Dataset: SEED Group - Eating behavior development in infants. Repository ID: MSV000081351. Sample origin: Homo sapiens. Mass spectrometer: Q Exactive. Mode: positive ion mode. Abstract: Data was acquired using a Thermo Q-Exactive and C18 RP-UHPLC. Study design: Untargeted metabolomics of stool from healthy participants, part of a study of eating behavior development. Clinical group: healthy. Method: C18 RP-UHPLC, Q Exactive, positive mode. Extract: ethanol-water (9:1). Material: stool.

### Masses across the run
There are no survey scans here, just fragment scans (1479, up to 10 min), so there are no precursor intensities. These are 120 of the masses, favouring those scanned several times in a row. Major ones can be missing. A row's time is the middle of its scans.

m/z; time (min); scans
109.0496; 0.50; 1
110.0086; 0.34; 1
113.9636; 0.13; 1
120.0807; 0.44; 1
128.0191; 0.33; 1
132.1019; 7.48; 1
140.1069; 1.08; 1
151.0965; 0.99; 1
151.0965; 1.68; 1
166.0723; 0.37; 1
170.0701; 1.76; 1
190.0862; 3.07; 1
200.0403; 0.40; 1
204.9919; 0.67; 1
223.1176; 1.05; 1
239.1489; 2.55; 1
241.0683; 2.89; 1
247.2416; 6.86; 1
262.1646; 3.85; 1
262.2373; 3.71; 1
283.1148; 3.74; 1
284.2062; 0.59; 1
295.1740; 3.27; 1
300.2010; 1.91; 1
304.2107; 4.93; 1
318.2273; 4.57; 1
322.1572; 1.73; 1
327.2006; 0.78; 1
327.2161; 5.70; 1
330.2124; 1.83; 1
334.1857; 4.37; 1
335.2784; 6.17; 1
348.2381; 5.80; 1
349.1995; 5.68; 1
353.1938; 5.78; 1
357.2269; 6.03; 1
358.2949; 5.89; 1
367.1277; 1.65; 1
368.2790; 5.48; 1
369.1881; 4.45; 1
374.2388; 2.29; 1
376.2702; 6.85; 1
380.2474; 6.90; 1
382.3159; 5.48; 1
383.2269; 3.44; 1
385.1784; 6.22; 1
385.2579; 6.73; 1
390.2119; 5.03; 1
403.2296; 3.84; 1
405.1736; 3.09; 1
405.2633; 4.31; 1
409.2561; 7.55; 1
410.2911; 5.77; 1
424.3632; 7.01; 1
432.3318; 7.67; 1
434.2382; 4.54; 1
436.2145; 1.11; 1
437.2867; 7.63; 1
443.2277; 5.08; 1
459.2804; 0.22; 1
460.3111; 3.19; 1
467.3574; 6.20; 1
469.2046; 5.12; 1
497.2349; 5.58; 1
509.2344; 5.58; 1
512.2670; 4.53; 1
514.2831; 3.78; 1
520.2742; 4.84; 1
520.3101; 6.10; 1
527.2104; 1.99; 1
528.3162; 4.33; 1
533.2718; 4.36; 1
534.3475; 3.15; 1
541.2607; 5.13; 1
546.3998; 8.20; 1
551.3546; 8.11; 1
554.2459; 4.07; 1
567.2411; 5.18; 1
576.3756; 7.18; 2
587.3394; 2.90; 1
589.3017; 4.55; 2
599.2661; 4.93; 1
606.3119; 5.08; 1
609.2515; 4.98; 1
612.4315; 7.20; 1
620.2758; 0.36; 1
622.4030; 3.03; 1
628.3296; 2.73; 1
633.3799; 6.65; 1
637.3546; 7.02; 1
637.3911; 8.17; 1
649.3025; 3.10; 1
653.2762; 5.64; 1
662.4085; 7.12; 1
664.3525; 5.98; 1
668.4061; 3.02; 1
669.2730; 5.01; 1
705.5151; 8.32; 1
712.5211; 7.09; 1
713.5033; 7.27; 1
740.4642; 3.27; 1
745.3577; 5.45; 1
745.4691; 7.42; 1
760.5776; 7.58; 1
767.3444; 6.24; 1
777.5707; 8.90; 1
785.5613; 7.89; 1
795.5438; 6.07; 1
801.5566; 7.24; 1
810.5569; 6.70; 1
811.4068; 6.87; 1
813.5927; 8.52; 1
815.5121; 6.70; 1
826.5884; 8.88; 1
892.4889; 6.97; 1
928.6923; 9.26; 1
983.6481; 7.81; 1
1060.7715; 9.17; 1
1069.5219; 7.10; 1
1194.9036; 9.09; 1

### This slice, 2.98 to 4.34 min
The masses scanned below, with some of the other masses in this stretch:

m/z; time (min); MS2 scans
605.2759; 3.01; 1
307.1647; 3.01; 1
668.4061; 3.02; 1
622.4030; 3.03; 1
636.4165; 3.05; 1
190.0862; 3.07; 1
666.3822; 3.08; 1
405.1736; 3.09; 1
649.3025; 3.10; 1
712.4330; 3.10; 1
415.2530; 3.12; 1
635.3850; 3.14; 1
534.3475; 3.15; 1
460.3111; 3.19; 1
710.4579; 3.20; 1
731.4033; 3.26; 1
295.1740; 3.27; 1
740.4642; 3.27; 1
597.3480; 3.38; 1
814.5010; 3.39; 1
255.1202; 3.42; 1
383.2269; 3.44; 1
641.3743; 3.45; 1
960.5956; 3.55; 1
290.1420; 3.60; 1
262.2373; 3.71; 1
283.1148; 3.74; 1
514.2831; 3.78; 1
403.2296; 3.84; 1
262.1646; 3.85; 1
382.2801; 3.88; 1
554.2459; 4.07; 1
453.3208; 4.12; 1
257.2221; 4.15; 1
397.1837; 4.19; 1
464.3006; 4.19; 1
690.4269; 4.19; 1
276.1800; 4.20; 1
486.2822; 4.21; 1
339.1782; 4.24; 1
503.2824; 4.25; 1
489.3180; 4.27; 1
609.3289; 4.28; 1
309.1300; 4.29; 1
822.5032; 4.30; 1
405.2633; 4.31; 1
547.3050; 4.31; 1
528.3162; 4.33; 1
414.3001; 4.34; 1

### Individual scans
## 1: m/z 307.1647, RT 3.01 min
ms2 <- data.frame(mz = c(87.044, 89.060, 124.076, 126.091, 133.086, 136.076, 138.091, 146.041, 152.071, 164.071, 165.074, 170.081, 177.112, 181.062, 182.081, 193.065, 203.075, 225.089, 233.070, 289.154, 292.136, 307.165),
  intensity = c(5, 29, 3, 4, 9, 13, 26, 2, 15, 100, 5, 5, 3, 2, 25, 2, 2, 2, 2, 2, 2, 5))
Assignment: Formula C16H22N2O4 ([M+H]+), rings plus double bonds: 7. No structure assigned.
Annotated peaks: 87.044 C4H7O2+; 126.091 C7H12NO+; 136.076 C8H10NO+; 138.091 C8H12NO+; 152.071 C8H10NO2+; 164.071 C9H10NO2+; 170.081 C8H12NO3+; 182.081 C9H12NO3+; 307.165 C16H23N2O4+ precursor

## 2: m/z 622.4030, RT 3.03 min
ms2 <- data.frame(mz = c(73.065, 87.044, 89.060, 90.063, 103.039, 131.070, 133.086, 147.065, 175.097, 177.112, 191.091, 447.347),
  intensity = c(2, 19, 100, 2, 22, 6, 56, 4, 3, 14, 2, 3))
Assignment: Likely formula C27H56O14 ([M+NH4]+, ion C27H60NO14+). Estimated probability 0.94. Class: Organooxygen compounds.
Annotated peaks: 87.044 C4H7O2+; 89.060 C4H9O2+; 103.039 C4H7O3+; 131.070 C6H11O3+; 177.112 C8H17O4+

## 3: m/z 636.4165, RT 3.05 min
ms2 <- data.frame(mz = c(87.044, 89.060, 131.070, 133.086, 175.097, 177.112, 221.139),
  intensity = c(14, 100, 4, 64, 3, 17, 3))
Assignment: Likely formula C28H58O14 ([M+NH4]+, ion C28H62NO14+). Estimated probability 0.94.
Candidates for C28H58O14 [M+NH4]+, with the chance of each: CCOCCOCCOCCOCCOCCOCCOCCOCCOCCOCCOCCOCCOCCO, p=19%; OCCOCCOCCOCCOCCOCCOCCCCOCCOCCOCCOCCOCCOCCO (in silico), p=13%; none of these, p=68%
Annotated peaks: 87.044 C4H7O2+; 89.060 C4H9O2+; 131.070 C6H11O3+; 177.112 C8H17O4+

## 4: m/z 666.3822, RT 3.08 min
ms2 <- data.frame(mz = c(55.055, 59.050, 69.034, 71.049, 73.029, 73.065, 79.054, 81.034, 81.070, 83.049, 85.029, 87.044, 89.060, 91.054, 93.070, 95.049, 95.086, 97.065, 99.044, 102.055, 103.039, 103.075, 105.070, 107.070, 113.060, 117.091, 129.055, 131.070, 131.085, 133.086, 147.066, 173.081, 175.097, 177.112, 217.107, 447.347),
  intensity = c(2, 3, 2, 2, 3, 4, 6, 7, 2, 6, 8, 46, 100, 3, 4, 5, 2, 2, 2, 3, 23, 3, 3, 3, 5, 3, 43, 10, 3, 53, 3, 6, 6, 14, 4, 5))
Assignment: Fragments with one fitting formula: 131.070 C6H11O3+, 129.055 C6H9O3+, 113.060 C6H9O2+, 103.039 C4H7O3+, 89.060 C4H9O2+, 87.044 C4H7O2+, 85.029 C4H5O2+, 83.049 C5H7O+, 81.034 C5H5O+, 79.054 C6H7+. Commonly read as 89.060 (polyethylene glycol unit), though other structures fit. Formula candidates: C35H56NO11+ 0.16. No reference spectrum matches.

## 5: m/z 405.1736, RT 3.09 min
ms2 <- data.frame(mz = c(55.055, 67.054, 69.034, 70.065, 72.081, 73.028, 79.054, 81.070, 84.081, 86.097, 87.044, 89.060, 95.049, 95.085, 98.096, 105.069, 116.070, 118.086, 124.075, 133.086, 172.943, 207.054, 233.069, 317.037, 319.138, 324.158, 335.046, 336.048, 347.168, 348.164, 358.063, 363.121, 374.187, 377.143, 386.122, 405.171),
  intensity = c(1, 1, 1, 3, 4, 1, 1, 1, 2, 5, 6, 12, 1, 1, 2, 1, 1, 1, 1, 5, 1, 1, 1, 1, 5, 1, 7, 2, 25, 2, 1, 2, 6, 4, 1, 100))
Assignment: Neutral losses: C2H4 to 377.143. Fragments with one fitting formula: 98.096 C6H12N+, 89.060 C4H9O2+, 87.044 C4H7O2+, 86.097 C5H12N+, 84.081 C5H10N+, 72.081 C4H10N+, 70.065 C4H8N+. Commonly read as 89.060 (polyethylene glycol unit), 86.097 (leucine or isoleucine immonium), though other structures fit. No formula scored well. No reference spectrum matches.

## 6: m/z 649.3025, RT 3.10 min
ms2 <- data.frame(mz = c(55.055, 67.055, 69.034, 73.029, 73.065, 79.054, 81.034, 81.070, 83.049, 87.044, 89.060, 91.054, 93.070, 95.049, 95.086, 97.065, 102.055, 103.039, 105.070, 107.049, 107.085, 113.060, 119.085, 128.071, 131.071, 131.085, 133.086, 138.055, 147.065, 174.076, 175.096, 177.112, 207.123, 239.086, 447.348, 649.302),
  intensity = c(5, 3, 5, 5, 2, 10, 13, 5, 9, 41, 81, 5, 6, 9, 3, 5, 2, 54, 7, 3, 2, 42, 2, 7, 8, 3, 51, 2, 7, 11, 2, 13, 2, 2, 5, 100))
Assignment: Fragments with one fitting formula: 174.076 C7H12NO4+, 147.065 C6H11O4+, 131.071 C6H11O3+, 128.071 C6H10NO2+, 113.060 C6H9O2+, 105.070 C8H9+, 103.039 C4H7O3+, 97.065 C6H9O+, 95.049 C6H7O+, 93.070 C7H9+, 91.054 C7H7+, 89.060 C4H9O2+, 87.044 C4H7O2+, 83.049 C5H7O+, 81.070 C6H9+, 81.034 C5H5O+, 79.054 C6H7+, 73.029 C3H5O2+, 69.034 C4H5O+, 55.055 C4H7+. Commonly read as 89.060 (polyethylene glycol unit), though other structures fit. Formula candidates: C25H49N2O17+ 0.21. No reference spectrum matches.

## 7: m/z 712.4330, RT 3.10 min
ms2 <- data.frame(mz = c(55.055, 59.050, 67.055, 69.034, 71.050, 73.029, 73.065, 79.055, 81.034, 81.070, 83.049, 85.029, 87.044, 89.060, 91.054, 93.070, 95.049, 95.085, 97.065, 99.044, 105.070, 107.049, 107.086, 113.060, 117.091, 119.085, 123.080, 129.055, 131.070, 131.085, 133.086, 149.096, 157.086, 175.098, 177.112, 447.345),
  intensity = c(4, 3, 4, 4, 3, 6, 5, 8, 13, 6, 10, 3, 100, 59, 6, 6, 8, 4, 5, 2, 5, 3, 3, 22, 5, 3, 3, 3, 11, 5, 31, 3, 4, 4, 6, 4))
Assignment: Best ion formula, uncertain: C30H66NO17+. Another ion of the same compound would help confirm this. Estimated probability 0.78.
Annotated peaks: 67.055 C5H7+; 73.029 C3H5O2+; 73.065 C4H9O+; 79.055 C6H7+; 81.034 C5H5O+; 81.070 C6H9+; 83.049 C5H7O+; 87.044 C4H7O2+; 89.060 C4H9O2+; 91.054 C7H7+; 93.070 C7H9+; 95.049 C6H7O+; 97.065 C6H9O+; 105.070 C8H9+; 113.060 C6H9O2+; 117.091 C6H13O2+; 131.070 C6H11O3+; 131.085 C10H11+; 177.112 C8H17O4+

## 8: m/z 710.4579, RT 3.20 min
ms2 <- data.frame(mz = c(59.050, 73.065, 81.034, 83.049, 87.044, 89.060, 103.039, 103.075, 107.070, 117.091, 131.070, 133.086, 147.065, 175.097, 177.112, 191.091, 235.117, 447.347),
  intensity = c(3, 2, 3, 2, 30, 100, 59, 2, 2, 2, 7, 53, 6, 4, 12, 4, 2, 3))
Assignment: Fragments with one fitting formula: 147.065 C6H11O4+, 131.070 C6H11O3+, 103.039 C4H7O3+, 89.060 C4H9O2+, 87.044 C4H7O2+. Commonly read as 89.060 (polyethylene glycol unit), though other structures fit. Formula candidates: C35H69NO11P+ 0.27. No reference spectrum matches.

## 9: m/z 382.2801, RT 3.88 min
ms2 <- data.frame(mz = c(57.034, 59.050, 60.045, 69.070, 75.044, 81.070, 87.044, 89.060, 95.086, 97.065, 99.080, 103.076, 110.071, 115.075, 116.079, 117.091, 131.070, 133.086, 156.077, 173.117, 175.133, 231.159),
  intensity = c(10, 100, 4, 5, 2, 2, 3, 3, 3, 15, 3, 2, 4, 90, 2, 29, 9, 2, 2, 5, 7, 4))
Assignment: Likely formula C18H36O7 ([M+NH4]+, ion C18H40NO7+). Estimated probability 0.96.
Annotated peaks: 57.034 C3H5O+; 59.050 C3H7O+; 69.070 C5H9+; 97.065 C6H9O+; 115.075 C6H11O2+; 117.091 C6H13O2+; 131.070 C6H11O3+; 173.117 C9H17O3+; 175.133 C9H19O3+

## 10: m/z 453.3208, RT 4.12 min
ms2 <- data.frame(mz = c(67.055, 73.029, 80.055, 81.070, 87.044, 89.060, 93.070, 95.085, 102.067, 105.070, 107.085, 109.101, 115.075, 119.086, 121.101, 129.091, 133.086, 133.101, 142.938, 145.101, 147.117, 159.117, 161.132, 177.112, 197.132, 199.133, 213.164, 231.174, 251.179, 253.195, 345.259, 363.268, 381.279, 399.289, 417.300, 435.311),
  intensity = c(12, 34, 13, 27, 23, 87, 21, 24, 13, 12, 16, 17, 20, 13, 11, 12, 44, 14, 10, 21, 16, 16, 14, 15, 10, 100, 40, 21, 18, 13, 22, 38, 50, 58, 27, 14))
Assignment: Ion formula C26H45O6+; adduct and structure open. Estimated probability 0.99. Class: Steroids and steroid derivatives.
Annotated peaks: 67.055 C5H7+; 73.029 C3H5O2+; 81.070 C6H9+; 87.044 C4H7O2+; 93.070 C7H9+; 95.085 C7H11+; 105.070 C8H9+; 107.085 C8H11+; 109.101 C8H13+; 115.075 C6H11O2+; 119.086 C9H11+; 121.101 C9H13+; 129.091 C7H13O2+; 145.101 C11H13+; 147.117 C11H15+; 159.117 C12H15+; 161.132 C12H17+; 197.132 C15H17+; 199.133 C11H19O3+; 213.164 C16H21+; 231.174 C16H23O+; 363.268 C26H35O+; 381.279 C26H37O2+; 399.289 C26H39O3+; 417.300 C26H41O4+; 435.311 C26H43O5+

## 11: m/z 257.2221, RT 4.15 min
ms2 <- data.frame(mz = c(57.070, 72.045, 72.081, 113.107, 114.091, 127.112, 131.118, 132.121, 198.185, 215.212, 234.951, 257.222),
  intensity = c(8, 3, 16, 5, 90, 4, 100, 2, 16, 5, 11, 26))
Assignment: Likely formula C14H28N2O2 ([M+H]+, ion C14H29N2O2+). Estimated probability 0.99.
Candidates for C14H28N2O2 [M+H]+, with the chance of each: CCCCCCCC(=O)NCCCCNC(C)=O (in silico), p=22%; none of these, p=78%
Annotated peaks: 57.070 C4H9+; 72.081 C4H10N+; 113.107 C6H13N2+; 114.091 C6H12NO+; 131.118 C6H15N2O+; 198.185 C12H24NO+; 215.212 C12H27N2O+; 257.222 C14H29N2O2+ precursor

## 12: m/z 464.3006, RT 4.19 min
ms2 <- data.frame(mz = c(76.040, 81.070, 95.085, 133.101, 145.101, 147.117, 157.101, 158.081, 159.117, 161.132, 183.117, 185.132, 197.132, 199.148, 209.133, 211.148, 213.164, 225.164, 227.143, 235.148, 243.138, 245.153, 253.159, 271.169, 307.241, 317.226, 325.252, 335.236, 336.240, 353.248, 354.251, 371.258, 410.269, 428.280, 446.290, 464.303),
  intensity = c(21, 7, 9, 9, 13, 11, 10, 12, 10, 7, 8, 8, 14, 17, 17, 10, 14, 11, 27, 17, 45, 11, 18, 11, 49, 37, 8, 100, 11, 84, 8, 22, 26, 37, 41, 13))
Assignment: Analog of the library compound (CC(CCC(=O)OCCN)C1CCC2C3C(O)CC4CC(O)CCC4(C)C3CC(=O)C12C); mass difference +13.9793, +O -H2. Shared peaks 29, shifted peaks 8. Ion C26H42NO6+, neutral C26H41NO6. Suggests CH2 oxidized to a carbonyl. The link is tentative.
Annotated peaks: 76.040 C2H6NO2+; 95.085 C7H11+; 147.117 C11H15+; 157.101 C12H13+; 158.081 C7H12NO3+; 159.117 C12H15+; 161.132 C12H17+; 183.117 C14H15+; 185.132 C14H17+; 197.132 C15H17+; 199.148 C15H19+; 211.148 C16H19+; 213.164 C16H21+; 225.164 C17H21+; 227.143 C16H19O+; 243.138 C16H19O2+; 245.153 C16H21O2+; 253.159 C18H21O+; 271.169 C18H23O2+; 307.241 C23H31+; 317.226 C24H29+; 325.252 C23H33O+; 335.236 C24H31O+; 353.248 C24H33O2+; 371.258 C24H35O3+; 410.269 C26H36NO3+; 428.280 C26H38NO4+; 446.290 C26H40NO5+; 464.303 C26H42NO6+ precursor

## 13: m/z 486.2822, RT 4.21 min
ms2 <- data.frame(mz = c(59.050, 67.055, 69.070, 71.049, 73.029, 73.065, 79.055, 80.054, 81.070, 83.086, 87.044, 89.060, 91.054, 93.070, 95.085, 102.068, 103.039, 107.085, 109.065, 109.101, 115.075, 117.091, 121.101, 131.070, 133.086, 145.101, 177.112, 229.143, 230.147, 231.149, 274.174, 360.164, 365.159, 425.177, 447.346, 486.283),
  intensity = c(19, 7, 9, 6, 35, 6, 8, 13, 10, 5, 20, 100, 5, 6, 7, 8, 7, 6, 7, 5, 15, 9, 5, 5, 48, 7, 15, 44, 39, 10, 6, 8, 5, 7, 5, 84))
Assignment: Ion formula C26H41NNaO6+; adduct and structure open. Another ion of the same compound would help confirm this. Estimated probability 0.91.
Annotated peaks: 59.050 C3H7O+; 67.055 C5H7+; 69.070 C5H9+; 71.049 C4H7O+; 73.029 C3H5O2+; 73.065 C4H9O+; 79.055 C6H7+; 81.070 C6H9+; 83.086 C6H11+; 87.044 C4H7O2+; 91.054 C7H7+; 93.070 C7H9+; 95.085 C7H11+; 103.039 C4H7O3+; 107.085 C8H11+; 109.065 C7H9O+; 109.101 C8H13+; 115.075 C6H11O2+; 117.091 C6H13O2+; 121.101 C9H13+; 131.070 C6H11O3+; 145.101 C11H13+; 229.143 C12H21O4+; 486.283 C26H41NNaO6+ precursor

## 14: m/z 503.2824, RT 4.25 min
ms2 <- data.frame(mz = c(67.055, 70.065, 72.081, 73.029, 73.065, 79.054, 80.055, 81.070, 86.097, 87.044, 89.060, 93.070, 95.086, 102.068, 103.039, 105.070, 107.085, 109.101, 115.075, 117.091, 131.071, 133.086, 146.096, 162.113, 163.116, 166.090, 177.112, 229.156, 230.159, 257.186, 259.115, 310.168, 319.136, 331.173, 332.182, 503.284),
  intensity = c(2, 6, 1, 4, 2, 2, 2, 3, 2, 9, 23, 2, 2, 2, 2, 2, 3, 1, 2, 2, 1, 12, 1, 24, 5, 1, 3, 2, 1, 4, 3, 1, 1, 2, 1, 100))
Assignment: Fragments with one fitting formula: 162.113 C7H16NO3+, 146.096 C10H12N+, 131.071 C6H11O3+, 117.091 C6H13O2+, 115.075 C6H11O2+, 109.101 C8H13+, 107.085 C8H11+, 105.070 C8H9+, 103.039 C4H7O3+, 95.086 C7H11+, 93.070 C7H9+, 89.060 C4H9O2+, 87.044 C4H7O2+, 86.097 C5H12N+, 81.070 C6H9+, 79.054 C6H7+, 73.065 C4H9O+, 73.029 C3H5O2+, 72.081 C4H10N+, 70.065 C4H8N+, 67.055 C5H7+. Commonly read as 89.060 (polyethylene glycol unit), 70.065 (proline immonium), though other structures fit. No formula scored well. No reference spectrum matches.

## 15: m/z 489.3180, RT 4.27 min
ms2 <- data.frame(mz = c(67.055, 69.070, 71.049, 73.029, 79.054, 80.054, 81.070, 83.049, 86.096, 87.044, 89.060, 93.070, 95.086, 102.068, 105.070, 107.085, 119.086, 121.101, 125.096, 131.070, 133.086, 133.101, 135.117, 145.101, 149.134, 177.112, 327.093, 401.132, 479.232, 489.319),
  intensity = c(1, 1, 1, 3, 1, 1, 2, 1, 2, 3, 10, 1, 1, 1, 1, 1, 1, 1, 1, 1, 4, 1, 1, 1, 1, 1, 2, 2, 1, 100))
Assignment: Fragments with one fitting formula: 135.117 C10H15+, 131.070 C6H11O3+, 125.096 C8H13O+, 121.101 C9H13+, 119.086 C9H11+, 107.085 C8H11+, 105.070 C8H9+, 95.086 C7H11+, 93.070 C7H9+, 89.060 C4H9O2+, 87.044 C4H7O2+, 86.096 C5H12N+, 83.049 C5H7O+, 81.070 C6H9+, 73.029 C3H5O2+, 71.049 C4H7O+, 69.070 C5H9+, 67.055 C5H7+. Commonly read as 89.060 (polyethylene glycol unit), 86.096 (leucine or isoleucine immonium), though other structures fit. No formula scored well. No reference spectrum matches.

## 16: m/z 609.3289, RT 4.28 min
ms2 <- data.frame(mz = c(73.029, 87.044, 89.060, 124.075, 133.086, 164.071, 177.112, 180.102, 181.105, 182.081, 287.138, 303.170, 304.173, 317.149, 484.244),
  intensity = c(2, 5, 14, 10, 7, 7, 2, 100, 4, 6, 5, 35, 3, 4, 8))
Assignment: Likely formula C33H44N4O7 ([M+H]+, ion C33H45N4O7+). Estimated probability 0.85.
Annotated peaks: 87.044 C4H7O2+; 124.075 C7H10NO+; 164.071 C9H10NO2+; 180.102 C10H14NO2+; 182.081 C9H12NO3+; 287.138 C16H19N2O3+; 303.170 C17H23N2O3+; 484.244 C26H34N3O6+

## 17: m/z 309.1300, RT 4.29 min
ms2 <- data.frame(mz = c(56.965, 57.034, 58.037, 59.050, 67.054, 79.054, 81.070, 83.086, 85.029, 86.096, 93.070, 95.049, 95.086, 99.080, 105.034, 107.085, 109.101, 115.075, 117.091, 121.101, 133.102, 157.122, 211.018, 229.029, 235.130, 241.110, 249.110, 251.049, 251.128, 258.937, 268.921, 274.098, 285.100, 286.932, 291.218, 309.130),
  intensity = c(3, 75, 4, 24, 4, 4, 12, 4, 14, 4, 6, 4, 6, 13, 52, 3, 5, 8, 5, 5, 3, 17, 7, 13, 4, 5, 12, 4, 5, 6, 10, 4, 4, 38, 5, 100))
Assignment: Likely formula C14H22O6 ([M+Na]+, ion C14H22NaO6+). This scan alone may not settle the call. Estimated probability 0.73.
Annotated peaks: 57.034 C3H5O+; 59.050 C3H7O+; 67.054 C5H7+; 79.054 C6H7+; 81.070 C6H9+; 83.086 C6H11+; 85.029 C4H5O2+; 93.070 C7H9+; 95.049 C6H7O+; 95.086 C7H11+; 99.080 C6H11O+; 105.034 C7H5O+; 107.085 C8H11+; 109.101 C8H13+; 115.075 C6H11O2+; 117.091 C6H13O2+; 121.101 C9H13+; 157.122 C9H17O2+; 235.130 C12H20NaO3+; 249.110 C12H18NaO4+; 251.128 C14H19O4+; 309.130 C14H22NaO6+ precursor

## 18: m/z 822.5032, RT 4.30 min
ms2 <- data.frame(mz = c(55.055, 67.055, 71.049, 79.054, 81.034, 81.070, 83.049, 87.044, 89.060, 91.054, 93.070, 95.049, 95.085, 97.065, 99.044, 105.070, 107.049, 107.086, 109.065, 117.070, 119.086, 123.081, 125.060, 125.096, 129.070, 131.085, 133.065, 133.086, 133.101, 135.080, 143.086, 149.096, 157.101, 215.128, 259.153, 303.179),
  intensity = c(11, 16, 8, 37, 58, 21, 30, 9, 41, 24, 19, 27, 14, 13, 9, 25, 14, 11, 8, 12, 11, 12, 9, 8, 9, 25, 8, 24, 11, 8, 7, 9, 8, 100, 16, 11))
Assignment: Likely formula C37H72O18 ([M+NH4]+, ion C37H76NO18+). This scan alone may not settle the call. Estimated probability 0.84.
Candidates for C37H72O18 [M+NH4]+, with the chance of each: O=C(O)CCCCCCCC(=O)OCCOCCOCCOCCOCCOCCOCCOCCOCCOCCOCCOCCOCCOCCO (in silico), p=14%; none of these, p=86%
Annotated peaks: 55.055 C4H7+; 67.055 C5H7+; 71.049 C4H7O+; 79.054 C6H7+; 81.034 C5H5O+; 81.070 C6H9+; 83.049 C5H7O+; 87.044 C4H7O2+; 89.060 C4H9O2+; 91.054 C7H7+; 93.070 C7H9+; 95.049 C6H7O+; 95.085 C7H11+; 97.065 C6H9O+; 99.044 C5H7O2+; 105.070 C8H9+; 107.049 C7H7O+; 107.086 C8H11+; 109.065 C7H9O+; 117.070 C9H9+; 119.086 C9H11+; 123.081 C8H11O+; 125.060 C7H9O2+; 125.096 C8H13O+; 129.070 C10H9+; 131.085 C10H11+; 133.065 C9H9O+; 135.080 C9H11O+; 143.086 C11H11+; 149.096 C10H13O+; 157.101 C12H13+; 215.128 C11H19O4+; 259.153 C13H23O5+; 303.179 C15H27O6+

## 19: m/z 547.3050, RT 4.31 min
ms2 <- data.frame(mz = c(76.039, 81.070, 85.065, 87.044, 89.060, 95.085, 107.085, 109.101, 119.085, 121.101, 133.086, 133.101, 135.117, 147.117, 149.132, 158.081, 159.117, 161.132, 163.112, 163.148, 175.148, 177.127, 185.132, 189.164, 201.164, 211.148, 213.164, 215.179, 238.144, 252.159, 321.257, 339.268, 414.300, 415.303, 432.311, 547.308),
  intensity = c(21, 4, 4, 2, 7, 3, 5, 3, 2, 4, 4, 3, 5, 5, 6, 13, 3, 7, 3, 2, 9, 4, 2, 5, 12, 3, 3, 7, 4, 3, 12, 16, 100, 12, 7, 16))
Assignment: Ion formula C26H47N2O8S+; adduct and structure open.

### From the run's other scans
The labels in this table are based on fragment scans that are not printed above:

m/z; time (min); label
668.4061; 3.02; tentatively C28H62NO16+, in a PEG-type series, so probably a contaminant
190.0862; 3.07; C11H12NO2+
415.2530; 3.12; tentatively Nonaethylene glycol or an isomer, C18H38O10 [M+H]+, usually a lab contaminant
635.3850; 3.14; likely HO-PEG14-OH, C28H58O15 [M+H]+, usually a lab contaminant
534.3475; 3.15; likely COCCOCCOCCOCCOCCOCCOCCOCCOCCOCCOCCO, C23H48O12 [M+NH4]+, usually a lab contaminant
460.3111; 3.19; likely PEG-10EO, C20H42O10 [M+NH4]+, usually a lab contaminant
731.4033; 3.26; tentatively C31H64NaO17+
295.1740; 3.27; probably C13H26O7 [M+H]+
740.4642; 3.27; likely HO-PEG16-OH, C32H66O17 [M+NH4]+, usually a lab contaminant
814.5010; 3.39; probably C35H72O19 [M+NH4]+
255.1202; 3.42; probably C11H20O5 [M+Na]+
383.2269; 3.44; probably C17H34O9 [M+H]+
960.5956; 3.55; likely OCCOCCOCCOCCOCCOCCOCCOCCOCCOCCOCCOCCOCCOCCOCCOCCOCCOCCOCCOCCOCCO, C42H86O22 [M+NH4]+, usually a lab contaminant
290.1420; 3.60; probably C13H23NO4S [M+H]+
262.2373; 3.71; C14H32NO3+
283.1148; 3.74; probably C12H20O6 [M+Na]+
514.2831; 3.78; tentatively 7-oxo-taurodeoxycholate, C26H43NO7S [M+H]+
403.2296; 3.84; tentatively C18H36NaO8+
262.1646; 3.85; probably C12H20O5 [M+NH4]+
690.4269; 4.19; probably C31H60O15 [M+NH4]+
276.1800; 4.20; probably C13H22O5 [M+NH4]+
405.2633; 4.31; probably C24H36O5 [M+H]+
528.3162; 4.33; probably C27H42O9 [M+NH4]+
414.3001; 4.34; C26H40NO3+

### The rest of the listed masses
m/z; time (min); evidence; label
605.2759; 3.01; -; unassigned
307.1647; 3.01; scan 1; probably C16H22N2O4 [M+H]+
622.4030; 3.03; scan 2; probably C27H56O14 [M+NH4]+
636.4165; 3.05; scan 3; probably C28H58O14 [M+NH4]+, in a PEG-type series, so probably a contaminant
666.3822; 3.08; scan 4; unassigned
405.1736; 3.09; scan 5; unassigned
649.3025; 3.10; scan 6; unassigned
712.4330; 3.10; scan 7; tentatively C30H66NO17+, in a PEG-type series, so probably a contaminant
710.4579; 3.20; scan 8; unassigned
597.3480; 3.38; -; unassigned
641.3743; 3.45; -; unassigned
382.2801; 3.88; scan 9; probably C18H36O7 [M+NH4]+
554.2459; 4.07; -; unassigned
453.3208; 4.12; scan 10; C26H45O6+
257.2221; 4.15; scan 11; probably C14H28N2O2 [M+H]+
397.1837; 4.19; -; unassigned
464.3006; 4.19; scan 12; C26H42NO6+
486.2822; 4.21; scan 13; probably C26H41NNaO6+
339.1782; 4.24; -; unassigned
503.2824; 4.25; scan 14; unassigned
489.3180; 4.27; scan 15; unassigned
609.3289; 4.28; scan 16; probably C33H44N4O7 [M+H]+
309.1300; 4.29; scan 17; probably C14H22O6 [M+Na]+
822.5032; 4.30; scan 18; probably C37H72O18 [M+NH4]+
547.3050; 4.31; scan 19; probably C26H47N2O8S+